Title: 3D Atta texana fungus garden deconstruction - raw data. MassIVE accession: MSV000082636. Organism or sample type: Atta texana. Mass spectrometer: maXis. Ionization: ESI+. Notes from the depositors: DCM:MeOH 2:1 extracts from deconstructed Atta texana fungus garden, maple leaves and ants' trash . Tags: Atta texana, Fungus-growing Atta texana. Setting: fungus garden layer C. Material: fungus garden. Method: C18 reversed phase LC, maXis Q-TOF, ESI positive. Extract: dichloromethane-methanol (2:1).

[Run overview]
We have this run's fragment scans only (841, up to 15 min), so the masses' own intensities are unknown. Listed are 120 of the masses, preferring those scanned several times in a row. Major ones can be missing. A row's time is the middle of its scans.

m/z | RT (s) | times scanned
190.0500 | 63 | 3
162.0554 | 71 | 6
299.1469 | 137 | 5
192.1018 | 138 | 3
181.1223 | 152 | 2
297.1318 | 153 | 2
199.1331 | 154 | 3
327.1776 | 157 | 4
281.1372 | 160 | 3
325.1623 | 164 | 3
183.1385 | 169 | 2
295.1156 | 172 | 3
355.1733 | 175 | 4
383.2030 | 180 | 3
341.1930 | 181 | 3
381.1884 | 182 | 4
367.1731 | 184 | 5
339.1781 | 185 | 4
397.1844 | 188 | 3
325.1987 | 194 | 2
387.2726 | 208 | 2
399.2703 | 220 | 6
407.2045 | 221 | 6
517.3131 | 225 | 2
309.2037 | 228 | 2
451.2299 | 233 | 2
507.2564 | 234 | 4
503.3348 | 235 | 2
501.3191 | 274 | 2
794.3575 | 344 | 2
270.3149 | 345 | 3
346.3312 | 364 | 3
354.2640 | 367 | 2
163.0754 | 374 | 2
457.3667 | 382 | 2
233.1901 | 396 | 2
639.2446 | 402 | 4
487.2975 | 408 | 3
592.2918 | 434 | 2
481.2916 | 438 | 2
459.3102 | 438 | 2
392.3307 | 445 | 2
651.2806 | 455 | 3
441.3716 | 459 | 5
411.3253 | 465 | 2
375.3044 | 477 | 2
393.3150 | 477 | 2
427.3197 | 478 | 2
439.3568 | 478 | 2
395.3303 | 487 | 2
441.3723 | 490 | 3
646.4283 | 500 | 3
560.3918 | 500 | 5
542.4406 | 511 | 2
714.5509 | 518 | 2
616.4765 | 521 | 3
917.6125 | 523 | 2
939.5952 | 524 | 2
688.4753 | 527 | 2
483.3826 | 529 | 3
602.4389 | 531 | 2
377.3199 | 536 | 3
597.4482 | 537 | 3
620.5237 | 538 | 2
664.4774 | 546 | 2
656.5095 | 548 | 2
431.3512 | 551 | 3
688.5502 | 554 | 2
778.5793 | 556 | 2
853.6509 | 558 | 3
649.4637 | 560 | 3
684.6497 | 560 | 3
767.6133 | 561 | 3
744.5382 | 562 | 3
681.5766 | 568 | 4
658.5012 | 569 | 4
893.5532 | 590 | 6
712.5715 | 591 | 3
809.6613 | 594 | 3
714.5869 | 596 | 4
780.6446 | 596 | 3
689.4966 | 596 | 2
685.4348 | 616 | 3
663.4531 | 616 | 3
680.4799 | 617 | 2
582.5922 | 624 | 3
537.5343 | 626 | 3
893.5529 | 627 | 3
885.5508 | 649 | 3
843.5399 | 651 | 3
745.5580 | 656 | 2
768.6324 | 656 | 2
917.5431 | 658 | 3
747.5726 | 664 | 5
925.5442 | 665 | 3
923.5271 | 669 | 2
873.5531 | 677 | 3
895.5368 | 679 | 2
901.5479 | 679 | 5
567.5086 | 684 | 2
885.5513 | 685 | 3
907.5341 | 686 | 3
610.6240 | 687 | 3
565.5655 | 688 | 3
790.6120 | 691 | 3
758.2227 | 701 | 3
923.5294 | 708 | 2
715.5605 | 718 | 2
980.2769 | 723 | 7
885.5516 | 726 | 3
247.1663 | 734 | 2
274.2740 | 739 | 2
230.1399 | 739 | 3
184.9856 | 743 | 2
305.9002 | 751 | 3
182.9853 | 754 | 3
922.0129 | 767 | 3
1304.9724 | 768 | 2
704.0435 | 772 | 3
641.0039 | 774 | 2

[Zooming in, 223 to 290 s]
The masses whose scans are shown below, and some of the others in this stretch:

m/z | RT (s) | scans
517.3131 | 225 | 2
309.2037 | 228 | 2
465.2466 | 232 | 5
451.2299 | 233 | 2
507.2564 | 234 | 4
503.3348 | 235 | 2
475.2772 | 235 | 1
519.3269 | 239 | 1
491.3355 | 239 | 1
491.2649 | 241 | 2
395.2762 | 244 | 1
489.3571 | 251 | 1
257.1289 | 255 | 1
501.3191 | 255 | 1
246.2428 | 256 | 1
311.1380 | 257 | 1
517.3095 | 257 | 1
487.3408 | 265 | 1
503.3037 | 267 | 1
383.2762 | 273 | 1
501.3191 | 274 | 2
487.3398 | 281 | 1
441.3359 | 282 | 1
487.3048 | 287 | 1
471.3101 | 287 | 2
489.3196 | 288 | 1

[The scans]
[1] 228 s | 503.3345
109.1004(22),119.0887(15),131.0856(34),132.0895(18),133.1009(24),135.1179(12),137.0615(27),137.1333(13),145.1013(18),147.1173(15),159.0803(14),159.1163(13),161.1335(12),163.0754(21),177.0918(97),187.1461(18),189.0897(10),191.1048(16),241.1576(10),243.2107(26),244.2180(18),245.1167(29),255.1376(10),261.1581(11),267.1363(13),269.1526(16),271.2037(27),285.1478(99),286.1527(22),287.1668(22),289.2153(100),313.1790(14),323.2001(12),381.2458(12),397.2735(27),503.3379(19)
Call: The ion is C30H47O6+. This scan alone may not settle the call. Estimated probability 0.91.
Fragment ions: 109.1004 C8H13+; 131.0856 C10H11+; 133.1009 C10H13+; 137.1333 C10H17+; 145.1013 C11H13+; 147.1173 C11H15+; 159.0803 C11H11O+; 159.1163 C12H15+; 161.1335 C12H17+; 163.0754 C10H11O2+; 177.0918 C11H13O2+; 241.1576 C17H21O+; 243.2107 C18H27+; 244.2180 C18H28+•; 245.1167 C15H17O3+; 255.1376 C17H19O2+; 269.1526 C18H21O2+; 285.1478 C18H21O3+; 289.2153 C19H29O2+; 313.1790 C20H25O3+; 397.2735 C26H37O3+; 503.3379 C30H47O6+ precursor

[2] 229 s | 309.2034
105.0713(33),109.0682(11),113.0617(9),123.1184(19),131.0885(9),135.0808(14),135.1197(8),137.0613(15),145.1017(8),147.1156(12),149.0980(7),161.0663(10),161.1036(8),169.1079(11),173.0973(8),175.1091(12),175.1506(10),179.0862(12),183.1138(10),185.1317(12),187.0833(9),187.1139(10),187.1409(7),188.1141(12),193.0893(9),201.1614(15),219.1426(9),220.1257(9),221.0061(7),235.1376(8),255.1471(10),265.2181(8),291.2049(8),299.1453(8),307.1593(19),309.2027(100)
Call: Fragments with one fitting formula: 169.1079 C7H13N4O+.

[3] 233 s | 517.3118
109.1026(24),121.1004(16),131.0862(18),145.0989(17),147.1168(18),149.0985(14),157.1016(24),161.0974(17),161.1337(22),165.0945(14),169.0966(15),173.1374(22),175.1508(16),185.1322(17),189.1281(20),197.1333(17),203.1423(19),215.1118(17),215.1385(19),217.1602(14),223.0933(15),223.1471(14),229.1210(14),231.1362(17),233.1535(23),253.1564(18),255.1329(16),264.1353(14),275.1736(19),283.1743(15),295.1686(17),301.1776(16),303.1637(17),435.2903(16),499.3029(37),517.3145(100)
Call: Tentative composition C28H46NaO7+. This scan alone may not settle the call. Estimated probability 0.76.
Fragment ions: 121.1004 C9H13+; 131.0862 C10H11+; 147.1168 C11H15+; 157.1016 C12H13+; 185.1322 C14H17+; 189.1281 C13H17O+; 197.1333 C15H17+; 203.1423 C14H19O+; 223.0933 C10H16NaO4+; 223.1471 C17H19+; 229.1210 C13H18NaO2+; 231.1362 C13H20NaO2+; 233.1535 C15H21O2+; 253.1564 C16H22NaO+; 264.1353 C15H20O4+•; 283.1743 C12H27O7+; 301.1776 C17H26NaO3+; 499.3029 C28H44NaO6+; 517.3145 C28H46NaO7+ precursor

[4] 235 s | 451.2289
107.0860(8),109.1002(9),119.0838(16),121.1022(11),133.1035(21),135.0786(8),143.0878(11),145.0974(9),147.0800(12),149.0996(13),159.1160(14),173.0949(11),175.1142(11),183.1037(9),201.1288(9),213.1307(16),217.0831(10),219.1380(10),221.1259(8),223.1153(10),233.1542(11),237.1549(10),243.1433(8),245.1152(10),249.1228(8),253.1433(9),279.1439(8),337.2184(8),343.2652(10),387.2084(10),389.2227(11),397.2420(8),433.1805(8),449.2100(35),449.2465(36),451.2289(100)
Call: Tentative composition C22H36NaO8+. This scan alone may not settle the call.

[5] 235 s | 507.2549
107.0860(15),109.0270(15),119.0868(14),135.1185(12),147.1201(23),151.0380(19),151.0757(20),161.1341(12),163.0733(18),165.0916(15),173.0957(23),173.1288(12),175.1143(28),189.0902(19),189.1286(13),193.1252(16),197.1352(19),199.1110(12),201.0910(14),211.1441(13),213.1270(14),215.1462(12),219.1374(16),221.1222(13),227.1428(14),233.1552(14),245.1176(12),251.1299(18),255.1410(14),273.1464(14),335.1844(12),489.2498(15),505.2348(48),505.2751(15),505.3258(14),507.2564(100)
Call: Tentative composition C25H40NaO9+. This scan alone may not settle the call.

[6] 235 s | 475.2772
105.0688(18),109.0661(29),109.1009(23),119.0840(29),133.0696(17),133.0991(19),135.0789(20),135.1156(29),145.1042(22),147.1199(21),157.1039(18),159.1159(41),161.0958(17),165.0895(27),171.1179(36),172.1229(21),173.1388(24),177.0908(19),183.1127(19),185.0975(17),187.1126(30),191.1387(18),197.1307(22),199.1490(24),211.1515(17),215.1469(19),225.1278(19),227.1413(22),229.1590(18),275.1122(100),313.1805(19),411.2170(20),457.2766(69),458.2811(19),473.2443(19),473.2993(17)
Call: Fragments with one fitting formula: 109.1009 C8H13+.

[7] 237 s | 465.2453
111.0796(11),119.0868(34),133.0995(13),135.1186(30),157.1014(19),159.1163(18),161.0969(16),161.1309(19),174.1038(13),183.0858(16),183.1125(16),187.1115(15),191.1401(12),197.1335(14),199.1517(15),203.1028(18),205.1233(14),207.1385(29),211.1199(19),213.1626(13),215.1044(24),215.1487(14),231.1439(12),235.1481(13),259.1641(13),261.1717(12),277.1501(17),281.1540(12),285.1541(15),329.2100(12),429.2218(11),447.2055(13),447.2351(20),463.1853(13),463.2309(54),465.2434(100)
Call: Tentative composition C23H38NaO8+. Estimated probability 0.83.
Fragment ions: 111.0796 C7H11O+; 157.1014 C12H13+; 159.1163 C12H15+; 161.0969 C11H13O+; 174.1038 C12H14O+•; 183.0858 C6H15O6+; 187.1115 C13H15O+; 191.1401 C11H20NaO+; 197.1335 C15H17+; 205.1233 C13H17O2+; 207.1385 C13H19O2+; 215.1044 C12H16NaO2+; 235.1481 C18H19+; 285.1541 C11H25O8+; 447.2351 C23H36NaO7+; 465.2434 C23H38NaO8+ precursor

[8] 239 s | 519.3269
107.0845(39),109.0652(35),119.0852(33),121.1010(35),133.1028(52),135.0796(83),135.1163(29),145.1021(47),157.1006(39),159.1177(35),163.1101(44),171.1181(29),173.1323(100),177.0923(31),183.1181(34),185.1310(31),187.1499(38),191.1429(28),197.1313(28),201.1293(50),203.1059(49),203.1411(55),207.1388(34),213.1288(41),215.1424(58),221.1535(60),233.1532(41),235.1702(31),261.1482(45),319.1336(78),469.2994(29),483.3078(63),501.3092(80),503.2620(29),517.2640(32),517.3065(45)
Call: Tentative composition C29H47N2O4S+. This scan alone may not settle the call.

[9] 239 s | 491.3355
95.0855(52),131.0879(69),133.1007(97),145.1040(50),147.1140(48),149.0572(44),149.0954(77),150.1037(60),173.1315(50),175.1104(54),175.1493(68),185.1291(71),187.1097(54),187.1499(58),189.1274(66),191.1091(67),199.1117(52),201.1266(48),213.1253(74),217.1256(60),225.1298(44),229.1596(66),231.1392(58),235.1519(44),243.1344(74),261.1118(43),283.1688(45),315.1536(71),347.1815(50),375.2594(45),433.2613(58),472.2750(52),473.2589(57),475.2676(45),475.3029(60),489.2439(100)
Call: Tentative composition C29H47O6+.

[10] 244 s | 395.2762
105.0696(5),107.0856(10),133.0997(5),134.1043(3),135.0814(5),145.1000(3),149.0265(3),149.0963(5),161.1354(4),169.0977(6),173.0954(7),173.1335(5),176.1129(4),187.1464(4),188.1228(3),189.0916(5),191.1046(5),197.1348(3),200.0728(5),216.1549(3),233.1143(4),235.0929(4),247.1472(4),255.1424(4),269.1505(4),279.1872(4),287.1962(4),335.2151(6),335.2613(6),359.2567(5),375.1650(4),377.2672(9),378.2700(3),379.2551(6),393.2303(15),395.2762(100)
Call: The ion is C21H40NaO5+. This ion alone may not settle the call.

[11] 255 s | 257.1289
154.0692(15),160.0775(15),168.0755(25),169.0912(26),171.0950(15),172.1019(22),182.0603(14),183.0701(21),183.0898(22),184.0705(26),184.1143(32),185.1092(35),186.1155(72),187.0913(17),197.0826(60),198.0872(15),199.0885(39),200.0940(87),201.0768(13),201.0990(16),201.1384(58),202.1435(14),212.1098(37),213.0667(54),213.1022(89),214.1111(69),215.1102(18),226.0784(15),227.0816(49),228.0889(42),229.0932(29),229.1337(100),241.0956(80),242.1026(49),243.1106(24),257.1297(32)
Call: Tentative composition C15H17N2O2+.

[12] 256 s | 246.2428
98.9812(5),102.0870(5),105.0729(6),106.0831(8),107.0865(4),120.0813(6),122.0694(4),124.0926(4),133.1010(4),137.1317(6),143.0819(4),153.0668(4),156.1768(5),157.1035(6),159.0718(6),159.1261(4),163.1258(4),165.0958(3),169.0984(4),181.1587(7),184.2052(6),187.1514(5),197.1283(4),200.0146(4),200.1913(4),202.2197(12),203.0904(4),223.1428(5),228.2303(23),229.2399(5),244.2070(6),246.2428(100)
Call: Tentative composition C14H32NO2+.

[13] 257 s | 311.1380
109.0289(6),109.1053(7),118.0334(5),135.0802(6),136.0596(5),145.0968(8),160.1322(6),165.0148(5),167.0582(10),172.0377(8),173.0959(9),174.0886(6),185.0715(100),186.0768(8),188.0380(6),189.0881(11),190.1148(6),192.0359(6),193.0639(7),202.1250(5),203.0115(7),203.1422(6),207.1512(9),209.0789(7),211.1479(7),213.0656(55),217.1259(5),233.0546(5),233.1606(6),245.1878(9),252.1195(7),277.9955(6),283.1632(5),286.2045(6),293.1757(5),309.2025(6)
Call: Ion C18H19N2O3+, likely [M+H]+ of C18H18N2O3; structure open. Estimated probability 0.75.
Fragment ions: 109.0289 C6H5O2+; 135.0802 C9H11O+; 145.0968 C6H13N2O2+; 173.0959 C12H13O+; 185.0715 C11H9N2O+; 193.0639 C14H9O+; 211.1479 C16H19+; 213.0656 C12H9N2O2+

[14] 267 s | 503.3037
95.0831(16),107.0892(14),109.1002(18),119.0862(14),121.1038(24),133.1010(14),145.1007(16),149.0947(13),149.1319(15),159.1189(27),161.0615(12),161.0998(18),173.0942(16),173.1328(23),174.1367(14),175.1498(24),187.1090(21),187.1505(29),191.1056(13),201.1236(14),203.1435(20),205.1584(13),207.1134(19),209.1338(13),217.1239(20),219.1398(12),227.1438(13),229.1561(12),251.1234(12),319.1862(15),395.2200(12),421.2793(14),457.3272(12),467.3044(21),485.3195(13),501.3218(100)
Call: Fragments with one fitting formula: 173.1328 C13H17+, 149.1319 C11H17+, 145.1007 C11H13+, 133.1010 C10H13+, 119.0862 C9H11+.

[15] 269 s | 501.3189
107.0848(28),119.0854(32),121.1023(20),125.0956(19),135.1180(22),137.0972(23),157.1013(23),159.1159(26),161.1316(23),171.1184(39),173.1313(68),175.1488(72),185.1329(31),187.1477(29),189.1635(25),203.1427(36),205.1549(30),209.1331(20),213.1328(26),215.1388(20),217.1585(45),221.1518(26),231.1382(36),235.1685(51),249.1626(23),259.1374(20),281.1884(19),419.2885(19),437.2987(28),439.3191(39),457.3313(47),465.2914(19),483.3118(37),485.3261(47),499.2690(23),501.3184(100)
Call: Tentative composition C30H45O6+. Estimated probability 0.80.
Fragment ions: 107.0848 C8H11+; 119.0854 C9H11+; 125.0956 C8H13O+; 157.1013 C12H13+; 159.1159 C12H15+; 161.1316 C12H17+; 175.1488 C13H19+; 185.1329 C14H17+; 187.1477 C14H19+; 189.1635 C14H21+; 203.1427 C14H19O+; 209.1331 C16H17+; 217.1585 C15H21O+; 231.1382 C15H19O2+; 235.1685 C15H23O2+; 249.1626 C19H21+; 439.3191 C29H43O3+; 457.3313 C29H45O4+; 483.3118 C30H43O5+; 501.3184 C30H45O6+ precursor

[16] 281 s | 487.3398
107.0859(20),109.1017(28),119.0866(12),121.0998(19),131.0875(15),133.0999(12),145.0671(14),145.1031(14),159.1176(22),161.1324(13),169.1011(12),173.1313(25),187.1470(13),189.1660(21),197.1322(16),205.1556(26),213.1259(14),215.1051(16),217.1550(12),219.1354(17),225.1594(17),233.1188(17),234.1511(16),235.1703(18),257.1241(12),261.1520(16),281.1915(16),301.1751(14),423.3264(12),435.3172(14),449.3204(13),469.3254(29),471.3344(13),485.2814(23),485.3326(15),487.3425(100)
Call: Tentative composition C30H47O5+.

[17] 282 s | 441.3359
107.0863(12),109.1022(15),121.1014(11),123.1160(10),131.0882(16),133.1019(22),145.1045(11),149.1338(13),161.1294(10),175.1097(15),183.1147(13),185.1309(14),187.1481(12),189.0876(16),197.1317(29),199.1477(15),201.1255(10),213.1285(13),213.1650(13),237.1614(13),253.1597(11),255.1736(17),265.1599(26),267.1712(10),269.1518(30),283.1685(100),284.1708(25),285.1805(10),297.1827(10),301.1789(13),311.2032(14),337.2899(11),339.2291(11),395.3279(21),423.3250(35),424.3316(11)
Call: Tentative composition C29H45O3+. Estimated probability 0.81.
Fragment ions: 107.0863 C8H11+; 109.1022 C8H13+; 121.1014 C9H13+; 123.1160 C9H15+; 133.1019 C10H13+; 187.1481 C14H19+; 197.1317 C15H17+; 199.1477 C15H19+; 213.1285 C15H17O+; 253.1597 C18H21O+; 255.1736 C18H23O+; 283.1685 C19H23O2+; 301.1789 C19H25O3+; 337.2899 C25H37+; 423.3250 C29H43O2+; 424.3316 C29H44O2+•

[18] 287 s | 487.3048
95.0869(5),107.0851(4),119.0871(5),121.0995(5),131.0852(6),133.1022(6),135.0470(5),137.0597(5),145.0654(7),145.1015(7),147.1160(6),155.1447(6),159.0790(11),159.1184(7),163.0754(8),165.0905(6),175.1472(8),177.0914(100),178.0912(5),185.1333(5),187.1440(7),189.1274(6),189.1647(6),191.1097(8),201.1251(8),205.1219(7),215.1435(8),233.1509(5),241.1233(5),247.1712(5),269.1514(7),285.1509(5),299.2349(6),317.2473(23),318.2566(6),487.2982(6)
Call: The ion is C29H43O6+. This scan alone may not settle the call. Estimated probability 0.94.
Fragment ions: 107.0851 C8H11+; 131.0852 C10H11+; 133.1022 C10H13+; 137.0597 C8H9O2+; 145.0654 C10H9O+; 145.1015 C11H13+; 147.1160 C11H15+; 163.0754 C10H11O2+; 165.0905 C10H13O2+; 177.0914 C11H13O2+; 185.1333 C14H17+; 189.1274 C13H17O+; 189.1647 C14H21+; 205.1219 C13H17O2+; 215.1435 C15H19O+; 241.1233 C16H17O2+; 317.2473 C21H33O2+

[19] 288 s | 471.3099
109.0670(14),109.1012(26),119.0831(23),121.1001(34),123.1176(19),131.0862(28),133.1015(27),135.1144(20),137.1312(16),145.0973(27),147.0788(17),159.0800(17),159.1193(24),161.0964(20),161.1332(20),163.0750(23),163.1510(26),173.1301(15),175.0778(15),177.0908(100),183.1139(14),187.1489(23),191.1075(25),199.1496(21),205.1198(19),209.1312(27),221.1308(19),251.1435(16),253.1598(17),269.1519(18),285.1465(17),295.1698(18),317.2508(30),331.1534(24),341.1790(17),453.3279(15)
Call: Tentative composition C29H43O5+.

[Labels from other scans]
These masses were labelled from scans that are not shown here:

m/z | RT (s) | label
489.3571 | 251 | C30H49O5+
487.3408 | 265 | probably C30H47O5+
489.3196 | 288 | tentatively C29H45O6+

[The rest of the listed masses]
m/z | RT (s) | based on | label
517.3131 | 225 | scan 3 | tentatively C28H46NaO7+
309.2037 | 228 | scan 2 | unknown
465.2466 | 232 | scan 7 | tentatively C23H38NaO8+
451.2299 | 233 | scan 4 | tentatively C22H36NaO8+
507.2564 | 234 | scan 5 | tentatively C25H40NaO9+
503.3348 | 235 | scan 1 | probably C30H47O6+
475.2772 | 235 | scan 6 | unknown
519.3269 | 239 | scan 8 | tentatively C29H47N2O4S+
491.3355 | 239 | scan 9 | tentatively C29H47O6+
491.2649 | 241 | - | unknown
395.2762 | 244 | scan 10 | probably C21H40NaO5+
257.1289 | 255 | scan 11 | tentatively C15H17N2O2+
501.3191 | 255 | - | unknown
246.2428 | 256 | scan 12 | tentatively C14H32NO2+
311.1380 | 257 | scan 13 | probably C18H18N2O3 [M+H]+
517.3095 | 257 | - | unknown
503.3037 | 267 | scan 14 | unknown
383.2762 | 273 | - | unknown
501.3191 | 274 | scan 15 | tentatively C30H45O6+
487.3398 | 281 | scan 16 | tentatively C30H47O5+
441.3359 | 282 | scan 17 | tentatively C29H45O3+
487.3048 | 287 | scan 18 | probably C29H43O6+
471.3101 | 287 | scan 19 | tentatively C29H43O5+